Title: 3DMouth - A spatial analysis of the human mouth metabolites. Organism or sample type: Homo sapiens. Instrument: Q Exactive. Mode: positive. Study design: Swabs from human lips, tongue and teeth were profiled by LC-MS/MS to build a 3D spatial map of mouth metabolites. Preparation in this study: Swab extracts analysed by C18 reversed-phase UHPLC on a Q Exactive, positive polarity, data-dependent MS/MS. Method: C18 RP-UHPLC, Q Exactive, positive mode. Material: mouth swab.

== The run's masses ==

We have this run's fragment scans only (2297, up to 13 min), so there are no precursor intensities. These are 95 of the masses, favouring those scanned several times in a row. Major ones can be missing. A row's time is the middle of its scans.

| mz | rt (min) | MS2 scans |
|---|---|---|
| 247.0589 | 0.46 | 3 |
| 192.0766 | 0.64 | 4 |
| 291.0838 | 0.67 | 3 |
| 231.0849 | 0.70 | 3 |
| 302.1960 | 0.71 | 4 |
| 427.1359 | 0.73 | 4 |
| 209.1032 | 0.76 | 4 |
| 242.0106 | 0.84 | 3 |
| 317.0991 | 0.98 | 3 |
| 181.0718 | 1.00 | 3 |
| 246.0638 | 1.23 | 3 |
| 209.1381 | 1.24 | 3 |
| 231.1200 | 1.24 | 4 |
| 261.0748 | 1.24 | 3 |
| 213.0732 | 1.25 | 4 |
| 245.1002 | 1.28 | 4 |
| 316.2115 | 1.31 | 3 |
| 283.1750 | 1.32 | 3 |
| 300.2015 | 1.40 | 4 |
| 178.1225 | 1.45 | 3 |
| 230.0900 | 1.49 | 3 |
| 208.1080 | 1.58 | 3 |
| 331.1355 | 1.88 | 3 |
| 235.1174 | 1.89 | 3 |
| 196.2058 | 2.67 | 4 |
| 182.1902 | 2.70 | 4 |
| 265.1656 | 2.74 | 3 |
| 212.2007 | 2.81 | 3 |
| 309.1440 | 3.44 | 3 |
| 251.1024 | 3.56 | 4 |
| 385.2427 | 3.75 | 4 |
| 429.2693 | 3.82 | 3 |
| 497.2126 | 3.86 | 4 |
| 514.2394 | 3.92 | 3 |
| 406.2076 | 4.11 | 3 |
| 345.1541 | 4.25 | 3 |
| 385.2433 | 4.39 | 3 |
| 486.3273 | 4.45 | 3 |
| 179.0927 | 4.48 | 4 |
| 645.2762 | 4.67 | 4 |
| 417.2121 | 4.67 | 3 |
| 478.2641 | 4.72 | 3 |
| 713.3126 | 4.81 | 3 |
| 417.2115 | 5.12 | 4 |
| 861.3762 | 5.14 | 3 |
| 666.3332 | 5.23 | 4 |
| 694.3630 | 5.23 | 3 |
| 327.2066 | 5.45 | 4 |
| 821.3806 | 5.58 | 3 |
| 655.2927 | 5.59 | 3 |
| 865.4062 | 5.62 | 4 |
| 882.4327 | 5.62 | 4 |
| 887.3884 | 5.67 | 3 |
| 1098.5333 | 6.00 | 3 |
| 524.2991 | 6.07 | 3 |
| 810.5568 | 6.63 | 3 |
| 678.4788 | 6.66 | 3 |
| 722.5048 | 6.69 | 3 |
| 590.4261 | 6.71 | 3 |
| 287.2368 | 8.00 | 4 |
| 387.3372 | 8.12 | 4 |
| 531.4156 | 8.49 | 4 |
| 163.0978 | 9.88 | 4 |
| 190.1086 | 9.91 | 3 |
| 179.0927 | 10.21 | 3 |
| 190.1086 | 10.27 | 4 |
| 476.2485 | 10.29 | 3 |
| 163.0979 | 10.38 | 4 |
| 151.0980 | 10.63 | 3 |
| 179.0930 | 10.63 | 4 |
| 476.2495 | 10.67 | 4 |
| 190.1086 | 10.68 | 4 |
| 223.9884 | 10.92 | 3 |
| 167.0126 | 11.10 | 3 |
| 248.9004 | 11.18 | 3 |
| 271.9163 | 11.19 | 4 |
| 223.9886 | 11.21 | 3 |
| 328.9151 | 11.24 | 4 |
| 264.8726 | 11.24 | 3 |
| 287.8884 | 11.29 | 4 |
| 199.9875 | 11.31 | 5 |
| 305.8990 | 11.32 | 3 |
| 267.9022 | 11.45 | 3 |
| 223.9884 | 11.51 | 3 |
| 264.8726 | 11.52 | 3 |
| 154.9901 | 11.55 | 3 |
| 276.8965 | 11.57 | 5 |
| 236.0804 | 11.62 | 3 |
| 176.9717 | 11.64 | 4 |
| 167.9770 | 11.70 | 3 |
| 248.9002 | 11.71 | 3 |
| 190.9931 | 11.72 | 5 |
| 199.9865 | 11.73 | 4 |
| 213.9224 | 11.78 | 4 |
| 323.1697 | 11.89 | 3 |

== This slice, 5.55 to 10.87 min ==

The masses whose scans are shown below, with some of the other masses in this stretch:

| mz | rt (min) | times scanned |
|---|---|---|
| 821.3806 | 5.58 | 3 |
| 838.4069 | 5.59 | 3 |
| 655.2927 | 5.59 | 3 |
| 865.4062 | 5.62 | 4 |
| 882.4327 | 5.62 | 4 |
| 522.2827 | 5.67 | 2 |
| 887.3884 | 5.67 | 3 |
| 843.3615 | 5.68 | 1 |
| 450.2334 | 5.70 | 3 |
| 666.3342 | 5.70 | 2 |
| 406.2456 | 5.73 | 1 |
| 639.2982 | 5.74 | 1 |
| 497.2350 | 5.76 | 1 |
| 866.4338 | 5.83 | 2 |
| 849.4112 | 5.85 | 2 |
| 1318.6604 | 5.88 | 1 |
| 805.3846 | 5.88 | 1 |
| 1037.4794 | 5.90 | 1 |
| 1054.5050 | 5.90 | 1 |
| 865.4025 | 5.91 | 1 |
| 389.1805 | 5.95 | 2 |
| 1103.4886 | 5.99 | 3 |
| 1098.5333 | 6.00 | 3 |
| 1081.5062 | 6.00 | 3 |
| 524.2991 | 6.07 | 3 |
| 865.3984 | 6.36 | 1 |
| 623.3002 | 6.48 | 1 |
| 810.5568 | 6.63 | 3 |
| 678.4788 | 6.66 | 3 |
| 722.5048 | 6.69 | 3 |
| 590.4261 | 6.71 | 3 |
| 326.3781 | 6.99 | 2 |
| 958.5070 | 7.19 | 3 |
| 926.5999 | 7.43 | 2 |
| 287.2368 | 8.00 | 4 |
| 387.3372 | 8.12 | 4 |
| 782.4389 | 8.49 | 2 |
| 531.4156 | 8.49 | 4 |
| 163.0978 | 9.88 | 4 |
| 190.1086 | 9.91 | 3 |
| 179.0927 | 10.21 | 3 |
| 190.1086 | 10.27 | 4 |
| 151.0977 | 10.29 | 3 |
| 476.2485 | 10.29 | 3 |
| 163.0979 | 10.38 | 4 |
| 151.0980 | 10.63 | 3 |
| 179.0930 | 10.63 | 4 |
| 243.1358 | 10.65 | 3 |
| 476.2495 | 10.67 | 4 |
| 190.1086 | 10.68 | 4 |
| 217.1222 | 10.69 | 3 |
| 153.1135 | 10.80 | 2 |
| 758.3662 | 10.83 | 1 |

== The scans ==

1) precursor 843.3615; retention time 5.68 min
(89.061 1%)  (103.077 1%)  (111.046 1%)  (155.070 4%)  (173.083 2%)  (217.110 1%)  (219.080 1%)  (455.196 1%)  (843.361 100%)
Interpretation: Likely formula C38H60O19 ([M+Na]+, ion C38H60NaO19+). This ion alone may not settle the call.
Peak assignments: 89.061: C4H9O2+; 103.077: C5H11O2+; 111.046: C6H7O2+; 843.361: C38H60NaO19+ (precursor)

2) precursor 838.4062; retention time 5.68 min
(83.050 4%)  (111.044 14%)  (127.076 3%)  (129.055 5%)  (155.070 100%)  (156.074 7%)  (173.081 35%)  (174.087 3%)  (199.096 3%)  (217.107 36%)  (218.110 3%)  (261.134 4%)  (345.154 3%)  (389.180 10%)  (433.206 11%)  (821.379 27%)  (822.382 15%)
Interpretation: Likely formula C38H60O19 ([M+NH4]+, ion C38H64NO19+).
Peak assignments: 83.050: C5H7O+; 111.044: C6H7O2+; 129.055: C6H9O3+; 217.107: C10H17O5+; 389.180: C18H29O9+; 821.379: C38H61O19+ (NH3 lost); 822.382: C37H60NO19+ (CH4 lost)

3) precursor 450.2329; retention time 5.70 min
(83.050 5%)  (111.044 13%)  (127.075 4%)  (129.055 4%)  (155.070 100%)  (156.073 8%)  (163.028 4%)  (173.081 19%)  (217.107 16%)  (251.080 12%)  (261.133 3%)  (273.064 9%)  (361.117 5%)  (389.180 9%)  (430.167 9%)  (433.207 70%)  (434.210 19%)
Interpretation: Likely 1,4,7,14,17,20-hexaoxacyclohexacosane-8,13,21,26-tetrone, O=C1CCCCC(=O)OCCOCCOC(=O)CCCCC(=O)OCCOCCO1 (C20H32O10, [M+NH4]+). Likely class: Carboxylic acids and derivatives.
Peak assignments: 83.050: C5H7O+; 111.044: C6H7O2+; 129.055: C6H9O3+; 217.107: C10H17O5+; 389.180: C18H29O9+ (C2H7NO lost); 433.207: C20H33O10+ (NH3 lost)
Ranked candidates for C20H32O10 [M+NH4]+: 1,4,7,14,17,20-hexaoxacyclohexacosane-8,13,21,26-tetrone, O=C1CCCCC(=O)OCCOCCOC(=O)CCCCC(=O)OCCOCCO1 (0.73); other (0.27)

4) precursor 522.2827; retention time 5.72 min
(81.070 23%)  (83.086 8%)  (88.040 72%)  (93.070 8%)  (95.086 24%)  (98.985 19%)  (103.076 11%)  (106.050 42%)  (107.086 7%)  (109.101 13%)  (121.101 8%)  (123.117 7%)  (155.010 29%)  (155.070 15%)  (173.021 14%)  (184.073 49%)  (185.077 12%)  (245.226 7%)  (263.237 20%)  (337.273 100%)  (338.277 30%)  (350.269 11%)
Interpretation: Probably LPS 18:2, C24H44NO9P, as [M+H]+.
Peak assignments: 81.070: C6H9+; 83.086: C6H11+; 88.040: C3H6NO2+; 93.070: C7H9+; 95.086: C7H11+; 98.985: H4O4P+; 103.076: C5H11O2+; 106.050: C3H8NO3+; 107.086: C8H11+; 109.101: C8H13+; 121.101: C9H13+; 123.117: C9H15+; 155.010: C3H8O5P+; 173.021: C3H10O6P+; 184.073: C5H15NO4P+; 245.226: C18H29+; 263.237: C18H31O+; 337.273: C21H37O3+; 350.269: C21H36NO3+

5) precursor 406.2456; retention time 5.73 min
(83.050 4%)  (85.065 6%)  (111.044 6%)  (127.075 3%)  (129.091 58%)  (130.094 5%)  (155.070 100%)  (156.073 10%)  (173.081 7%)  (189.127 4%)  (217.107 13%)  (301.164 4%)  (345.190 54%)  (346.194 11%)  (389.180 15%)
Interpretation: Candidate ion formulas, none certain: C19H36NO8+ 0.19.

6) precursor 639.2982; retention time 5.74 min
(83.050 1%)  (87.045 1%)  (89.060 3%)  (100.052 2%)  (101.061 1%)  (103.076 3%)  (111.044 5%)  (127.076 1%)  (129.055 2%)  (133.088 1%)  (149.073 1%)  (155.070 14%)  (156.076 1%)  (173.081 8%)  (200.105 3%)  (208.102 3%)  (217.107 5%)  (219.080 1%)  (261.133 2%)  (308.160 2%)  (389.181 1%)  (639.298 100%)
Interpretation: Small ions: 101.061 C5H9O2+, 89.060 C4H9O2+, 87.045 C4H7O2+.

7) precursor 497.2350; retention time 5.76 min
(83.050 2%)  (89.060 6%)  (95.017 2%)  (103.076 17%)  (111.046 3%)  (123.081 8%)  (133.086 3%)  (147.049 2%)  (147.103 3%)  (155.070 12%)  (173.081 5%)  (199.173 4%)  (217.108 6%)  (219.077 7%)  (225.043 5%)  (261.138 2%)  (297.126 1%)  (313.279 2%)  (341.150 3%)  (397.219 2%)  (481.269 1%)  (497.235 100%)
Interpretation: Best ion formula, uncertain: C20H37N2O12+. This spectrum alone may not be enough to confirm it.
Peak assignments: 83.050: C5H7O+; 89.060: C4H9O2+; 103.076: C5H11O2+; 111.046: C6H7O2+; 123.081: C8H11O+; 147.103: C7H15O3+; 217.108: C10H17O5+; 219.077: C11H11N2O3+; 261.138: C18H17N2+; 397.219: C16H33N2O9+; 497.235: C20H37N2O12+ (precursor)

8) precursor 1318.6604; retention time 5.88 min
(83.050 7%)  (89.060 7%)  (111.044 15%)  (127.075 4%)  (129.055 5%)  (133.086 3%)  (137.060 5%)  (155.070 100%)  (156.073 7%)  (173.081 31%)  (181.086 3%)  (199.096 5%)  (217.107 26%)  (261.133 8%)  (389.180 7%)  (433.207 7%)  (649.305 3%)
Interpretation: Best ion formula, uncertain: C60H104NO30+. This ion alone may not settle the call.
Peak assignments: 83.050: C5H7O+; 89.060: C4H9O2+; 111.044: C6H7O2+; 127.075: C7H11O2+; 129.055: C6H9O3+; 137.060: C8H9O2+; 199.096: C10H15O4+; 217.107: C10H17O5+; 261.133: C12H21O6+; 389.180: C18H29O9+

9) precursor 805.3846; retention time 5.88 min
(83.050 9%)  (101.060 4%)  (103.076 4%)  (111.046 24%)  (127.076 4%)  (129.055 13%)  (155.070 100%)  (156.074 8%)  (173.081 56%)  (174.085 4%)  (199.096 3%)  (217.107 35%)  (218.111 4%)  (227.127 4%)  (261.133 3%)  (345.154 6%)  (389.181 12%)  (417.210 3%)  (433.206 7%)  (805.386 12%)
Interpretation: Likely formula C38H60O18 ([M+H]+, ion C38H61O18+).
Peak assignments: 83.050: C5H7O+; 101.060: C5H9O2+; 103.076: C5H11O2+; 111.046: C6H7O2+; 129.055: C6H9O3+; 217.107: C10H17O5+; 227.127: C12H19O4+; 345.154: C16H25O8+; 389.181: C18H29O9+; 805.386: C38H61O18+ (precursor)

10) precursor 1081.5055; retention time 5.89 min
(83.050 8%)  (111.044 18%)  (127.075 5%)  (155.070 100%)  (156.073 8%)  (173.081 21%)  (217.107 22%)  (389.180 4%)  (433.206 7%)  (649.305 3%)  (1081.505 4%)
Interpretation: Best ion formula, uncertain: C50H81O25+.
Peak assignments: 83.050: C5H7O+; 111.044: C6H7O2+; 127.075: C7H11O2+; 217.107: C10H17O5+; 389.180: C18H29O9+; 1081.505: C50H81O25+ (precursor)

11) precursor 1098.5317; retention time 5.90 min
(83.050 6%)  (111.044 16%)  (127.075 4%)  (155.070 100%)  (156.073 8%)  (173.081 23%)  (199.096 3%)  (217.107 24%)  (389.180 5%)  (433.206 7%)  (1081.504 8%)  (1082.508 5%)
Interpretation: Likely formula C50H80O25 ([M+NH4]+, ion C50H84NO25+).
Peak assignments: 83.050: C5H7O+; 111.044: C6H7O2+; 127.075: C7H11O2+; 217.107: C10H17O5+; 1081.504: C50H81O25+ (NH3 lost); 1082.508: C49H80NO25+ (CH4 lost)

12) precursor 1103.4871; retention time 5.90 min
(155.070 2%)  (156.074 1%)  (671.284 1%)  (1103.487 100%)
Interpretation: Appears at about the same time as scan 11, and together they fit one molecule, C50H80O25, as [M+NH4]+ there and [M+Na]+ here. Going by this scan only: Best ion formula, uncertain: C52H79O25+. This scan alone may not settle the call.
Peak assignments: 671.284: C28H47O18+; 1103.487: C52H79O25+ (precursor)
Ranked candidates for C52H78O25 [M+H]+: COCC1OC(OC2C(COCc3ccccc3)OC(C)C(OC)C2OC)C(OC)C(OC)C1OC1OC(CO)C(OC2OC(CO)C(OC3OC4COC(c5ccccc5)OC4C(O)C3O)C(O)C2O)C(OC)C1OC (0.11); other (0.89)

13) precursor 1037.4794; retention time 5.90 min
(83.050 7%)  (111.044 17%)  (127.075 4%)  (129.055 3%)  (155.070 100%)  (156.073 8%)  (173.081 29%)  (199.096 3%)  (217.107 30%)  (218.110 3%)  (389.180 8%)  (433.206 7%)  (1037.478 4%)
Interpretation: Best ion formula, uncertain: C48H77O24+.
Peak assignments: 83.050: C5H7O+; 111.044: C6H7O2+; 127.075: C7H11O2+; 217.107: C10H17O5+; 1037.478: C48H77O24+ (precursor)

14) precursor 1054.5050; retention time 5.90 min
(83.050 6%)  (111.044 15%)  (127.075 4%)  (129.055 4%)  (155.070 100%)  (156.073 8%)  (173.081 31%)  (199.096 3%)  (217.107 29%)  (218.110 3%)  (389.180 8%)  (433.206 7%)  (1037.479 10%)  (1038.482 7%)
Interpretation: Best ion formula, uncertain: C48H80NO24+.
Peak assignments: 83.050: C5H7O+; 111.044: C6H7O2+; 217.107: C10H17O5+; 389.180: C18H29O9+; 1037.479: C48H77O24+ (NH3 lost); 1038.482: C47H76NO24+ (CH4 lost)

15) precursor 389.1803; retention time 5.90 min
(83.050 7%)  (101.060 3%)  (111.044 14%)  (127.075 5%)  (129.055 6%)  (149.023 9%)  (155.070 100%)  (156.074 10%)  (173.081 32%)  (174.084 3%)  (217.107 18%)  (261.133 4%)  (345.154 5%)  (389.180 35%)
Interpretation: [M+H]+ of C18H28O9; best candidate, uncertain: 1,4,7,14,17-pentaoxacyclotricosane-8,13,18,23-tetrone, O=C1CCCCC(=O)OCCOC(=O)CCCCC(=O)OCCOCCO1.
Peak assignments: 83.050: C5H7O+; 111.044: C6H7O2+; 127.075: C7H11O2+; 129.055: C6H9O3+; 149.023: C8H5O3+; 217.107: C10H17O5+; 261.133: C12H21O6+; 345.154: C16H25O8+ (C2H4O lost); 389.180: C18H29O9+ (precursor)
Ranked candidates for C18H28O9 [M+H]+: 1,4,7,14,17-pentaoxacyclotricosane-8,13,18,23-tetrone, O=C1CCCCC(=O)OCCOC(=O)CCCCC(=O)OCCOCCO1 (0.65); other (0.35)

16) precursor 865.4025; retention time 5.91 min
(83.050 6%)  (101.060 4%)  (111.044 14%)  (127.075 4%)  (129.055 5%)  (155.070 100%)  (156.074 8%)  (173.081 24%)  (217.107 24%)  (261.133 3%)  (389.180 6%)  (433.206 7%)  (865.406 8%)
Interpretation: Best ion formula, uncertain: C40H65O20+.
Peak assignments: 83.050: C5H7O+; 111.044: C6H7O2+; 127.075: C7H11O2+; 129.055: C6H9O3+; 217.107: C10H17O5+; 389.180: C18H29O9+; 865.406: C40H65O20+ (precursor)

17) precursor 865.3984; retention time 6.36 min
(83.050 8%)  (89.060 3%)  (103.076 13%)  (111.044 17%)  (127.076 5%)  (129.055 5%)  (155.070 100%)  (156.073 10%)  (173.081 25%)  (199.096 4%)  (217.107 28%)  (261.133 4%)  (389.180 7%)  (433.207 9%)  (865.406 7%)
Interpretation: Best ion formula, uncertain: C40H65O20+.
Peak assignments: 83.050: C5H7O+; 103.076: C5H11O2+; 111.044: C6H7O2+; 127.076: C7H11O2+; 129.055: C6H9O3+; 217.107: C10H17O5+; 389.180: C18H29O9+; 865.406: C40H65O20+ (precursor)

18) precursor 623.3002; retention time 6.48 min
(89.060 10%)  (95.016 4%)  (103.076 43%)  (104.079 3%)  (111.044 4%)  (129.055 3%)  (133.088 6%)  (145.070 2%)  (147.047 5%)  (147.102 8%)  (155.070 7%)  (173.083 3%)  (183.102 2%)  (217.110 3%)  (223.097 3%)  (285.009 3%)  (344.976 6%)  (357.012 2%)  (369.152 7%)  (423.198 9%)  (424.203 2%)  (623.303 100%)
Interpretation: Small ions: 89.060 C4H9O2+. Candidate ion formulas, none certain: C31H47N2O9S+ 0.16.

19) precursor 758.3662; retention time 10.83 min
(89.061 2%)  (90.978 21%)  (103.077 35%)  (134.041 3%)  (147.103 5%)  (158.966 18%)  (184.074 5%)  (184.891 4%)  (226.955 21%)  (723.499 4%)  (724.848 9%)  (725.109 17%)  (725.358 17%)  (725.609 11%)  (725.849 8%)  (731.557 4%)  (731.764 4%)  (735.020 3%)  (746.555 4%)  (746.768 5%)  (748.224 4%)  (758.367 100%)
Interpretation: Small ions: 103.077 C5H11O2+, 89.061 C4H9O2+.

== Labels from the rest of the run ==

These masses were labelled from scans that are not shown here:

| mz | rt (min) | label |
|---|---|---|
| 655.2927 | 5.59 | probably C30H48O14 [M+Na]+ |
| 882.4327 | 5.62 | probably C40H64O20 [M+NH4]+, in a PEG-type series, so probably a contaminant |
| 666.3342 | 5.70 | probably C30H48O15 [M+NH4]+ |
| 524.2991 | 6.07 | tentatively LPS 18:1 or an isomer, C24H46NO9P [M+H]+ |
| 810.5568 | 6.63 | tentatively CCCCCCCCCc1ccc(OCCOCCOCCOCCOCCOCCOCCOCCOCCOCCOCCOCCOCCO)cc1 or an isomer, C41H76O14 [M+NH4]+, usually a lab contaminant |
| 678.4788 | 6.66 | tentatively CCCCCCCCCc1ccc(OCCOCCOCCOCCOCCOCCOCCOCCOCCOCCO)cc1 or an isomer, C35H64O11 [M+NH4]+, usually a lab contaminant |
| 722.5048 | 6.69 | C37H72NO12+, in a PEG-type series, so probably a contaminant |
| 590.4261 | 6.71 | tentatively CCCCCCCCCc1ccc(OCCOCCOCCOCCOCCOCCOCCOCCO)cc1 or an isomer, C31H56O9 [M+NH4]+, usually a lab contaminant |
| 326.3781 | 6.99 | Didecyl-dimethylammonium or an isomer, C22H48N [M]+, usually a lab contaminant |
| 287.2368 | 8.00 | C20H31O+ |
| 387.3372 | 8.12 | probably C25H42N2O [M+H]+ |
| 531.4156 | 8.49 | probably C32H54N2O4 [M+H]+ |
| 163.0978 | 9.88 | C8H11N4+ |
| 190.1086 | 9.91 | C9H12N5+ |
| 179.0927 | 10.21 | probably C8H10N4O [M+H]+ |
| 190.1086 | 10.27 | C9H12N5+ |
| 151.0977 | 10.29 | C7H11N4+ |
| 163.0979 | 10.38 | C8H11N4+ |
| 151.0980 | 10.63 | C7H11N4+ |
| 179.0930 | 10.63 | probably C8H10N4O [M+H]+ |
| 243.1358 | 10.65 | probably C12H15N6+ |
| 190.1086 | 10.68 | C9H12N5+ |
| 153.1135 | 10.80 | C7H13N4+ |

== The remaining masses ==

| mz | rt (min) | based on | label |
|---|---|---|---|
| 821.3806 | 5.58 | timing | probably [M+H]+ of the molecule that gives 838.4069 (C38H60O19), in a PEG-type series, so probably a contaminant |
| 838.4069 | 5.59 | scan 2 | probably C38H60O19 [M+NH4]+, in a PEG-type series, so probably a contaminant |
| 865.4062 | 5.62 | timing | probably [M+H]+ of the molecule that gives 882.4327 (C40H64O20), in a PEG-type series, so probably a contaminant |
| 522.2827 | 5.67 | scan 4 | likely LPS 18:2, C24H44NO9P [M+H]+ |
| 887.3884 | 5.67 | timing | probably [M+Na]+ of the molecule that gives 882.4327 (C40H64O20), in a PEG-type series, so probably a contaminant |
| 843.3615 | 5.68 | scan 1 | probably C38H60O19 [M+Na]+ |
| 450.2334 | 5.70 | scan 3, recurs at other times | likely 1,4,7,14,17,20-hexaoxacyclohexacosane-8,13,21,26-tetrone, C20H32O10 [M+NH4]+, usually a lab contaminant (perhaps background, or a peak's tail) |
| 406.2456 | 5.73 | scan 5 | not assigned |
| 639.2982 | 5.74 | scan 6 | not assigned |
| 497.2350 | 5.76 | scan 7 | tentatively C20H37N2O12+ |
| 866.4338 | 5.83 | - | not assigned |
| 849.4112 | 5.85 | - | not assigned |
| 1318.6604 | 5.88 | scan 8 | tentatively C60H104NO30+ |
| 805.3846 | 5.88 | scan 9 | probably C38H60O18 [M+H]+ |
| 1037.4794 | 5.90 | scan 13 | tentatively C48H77O24+ |
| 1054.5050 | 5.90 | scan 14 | tentatively C48H80NO24+ |
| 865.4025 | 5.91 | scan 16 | tentatively C40H65O20+ |
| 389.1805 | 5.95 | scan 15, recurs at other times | tentatively 1,4,7,14,17-pentaoxacyclotricosane-8,13,18,23-tetrone, C18H28O9 [M+H]+, usually a lab contaminant (perhaps background, or a peak's tail) |
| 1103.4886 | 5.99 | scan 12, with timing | tentatively C52H79O25+, though it may just be [M+Na]+ of the molecule that gives 1098.5333 (C50H80O25) |
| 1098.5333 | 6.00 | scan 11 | probably C50H80O25 [M+NH4]+ |
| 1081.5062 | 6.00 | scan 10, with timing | probably [M+H]+ of the molecule that gives 1098.5333 (C50H80O25) |
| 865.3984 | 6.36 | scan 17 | tentatively C40H65O20+ |
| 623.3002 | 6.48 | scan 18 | not assigned |
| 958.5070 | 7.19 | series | probably a PEG-type polymer or detergent, in a series 44.026 Da apart in neutral mass |
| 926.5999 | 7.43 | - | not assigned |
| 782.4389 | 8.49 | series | probably a PEG-type polymer or detergent, in a series 44.026 Da apart in neutral mass |
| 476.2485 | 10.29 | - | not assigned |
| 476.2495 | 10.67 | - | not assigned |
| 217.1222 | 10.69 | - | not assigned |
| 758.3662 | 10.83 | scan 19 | not assigned |

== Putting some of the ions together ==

- At 5.59 min, 2 masses probably come from one molecule, C38H60O19, in a PEG-type series, so probably a contaminant: 838.4069 [M+NH4]+ and 821.3806 [M+H]+.
- At 5.62 min, 3 masses probably come from one molecule, C40H64O20, in a PEG-type series, so probably a contaminant: 882.4327 [M+NH4]+, 865.4062 [M+H]+ and 887.3884 [M+Na]+.
- At 6.00 min, 2 masses probably come from one molecule, C50H80O25: 1098.5333 [M+NH4]+ and 1081.5062 [M+H]+.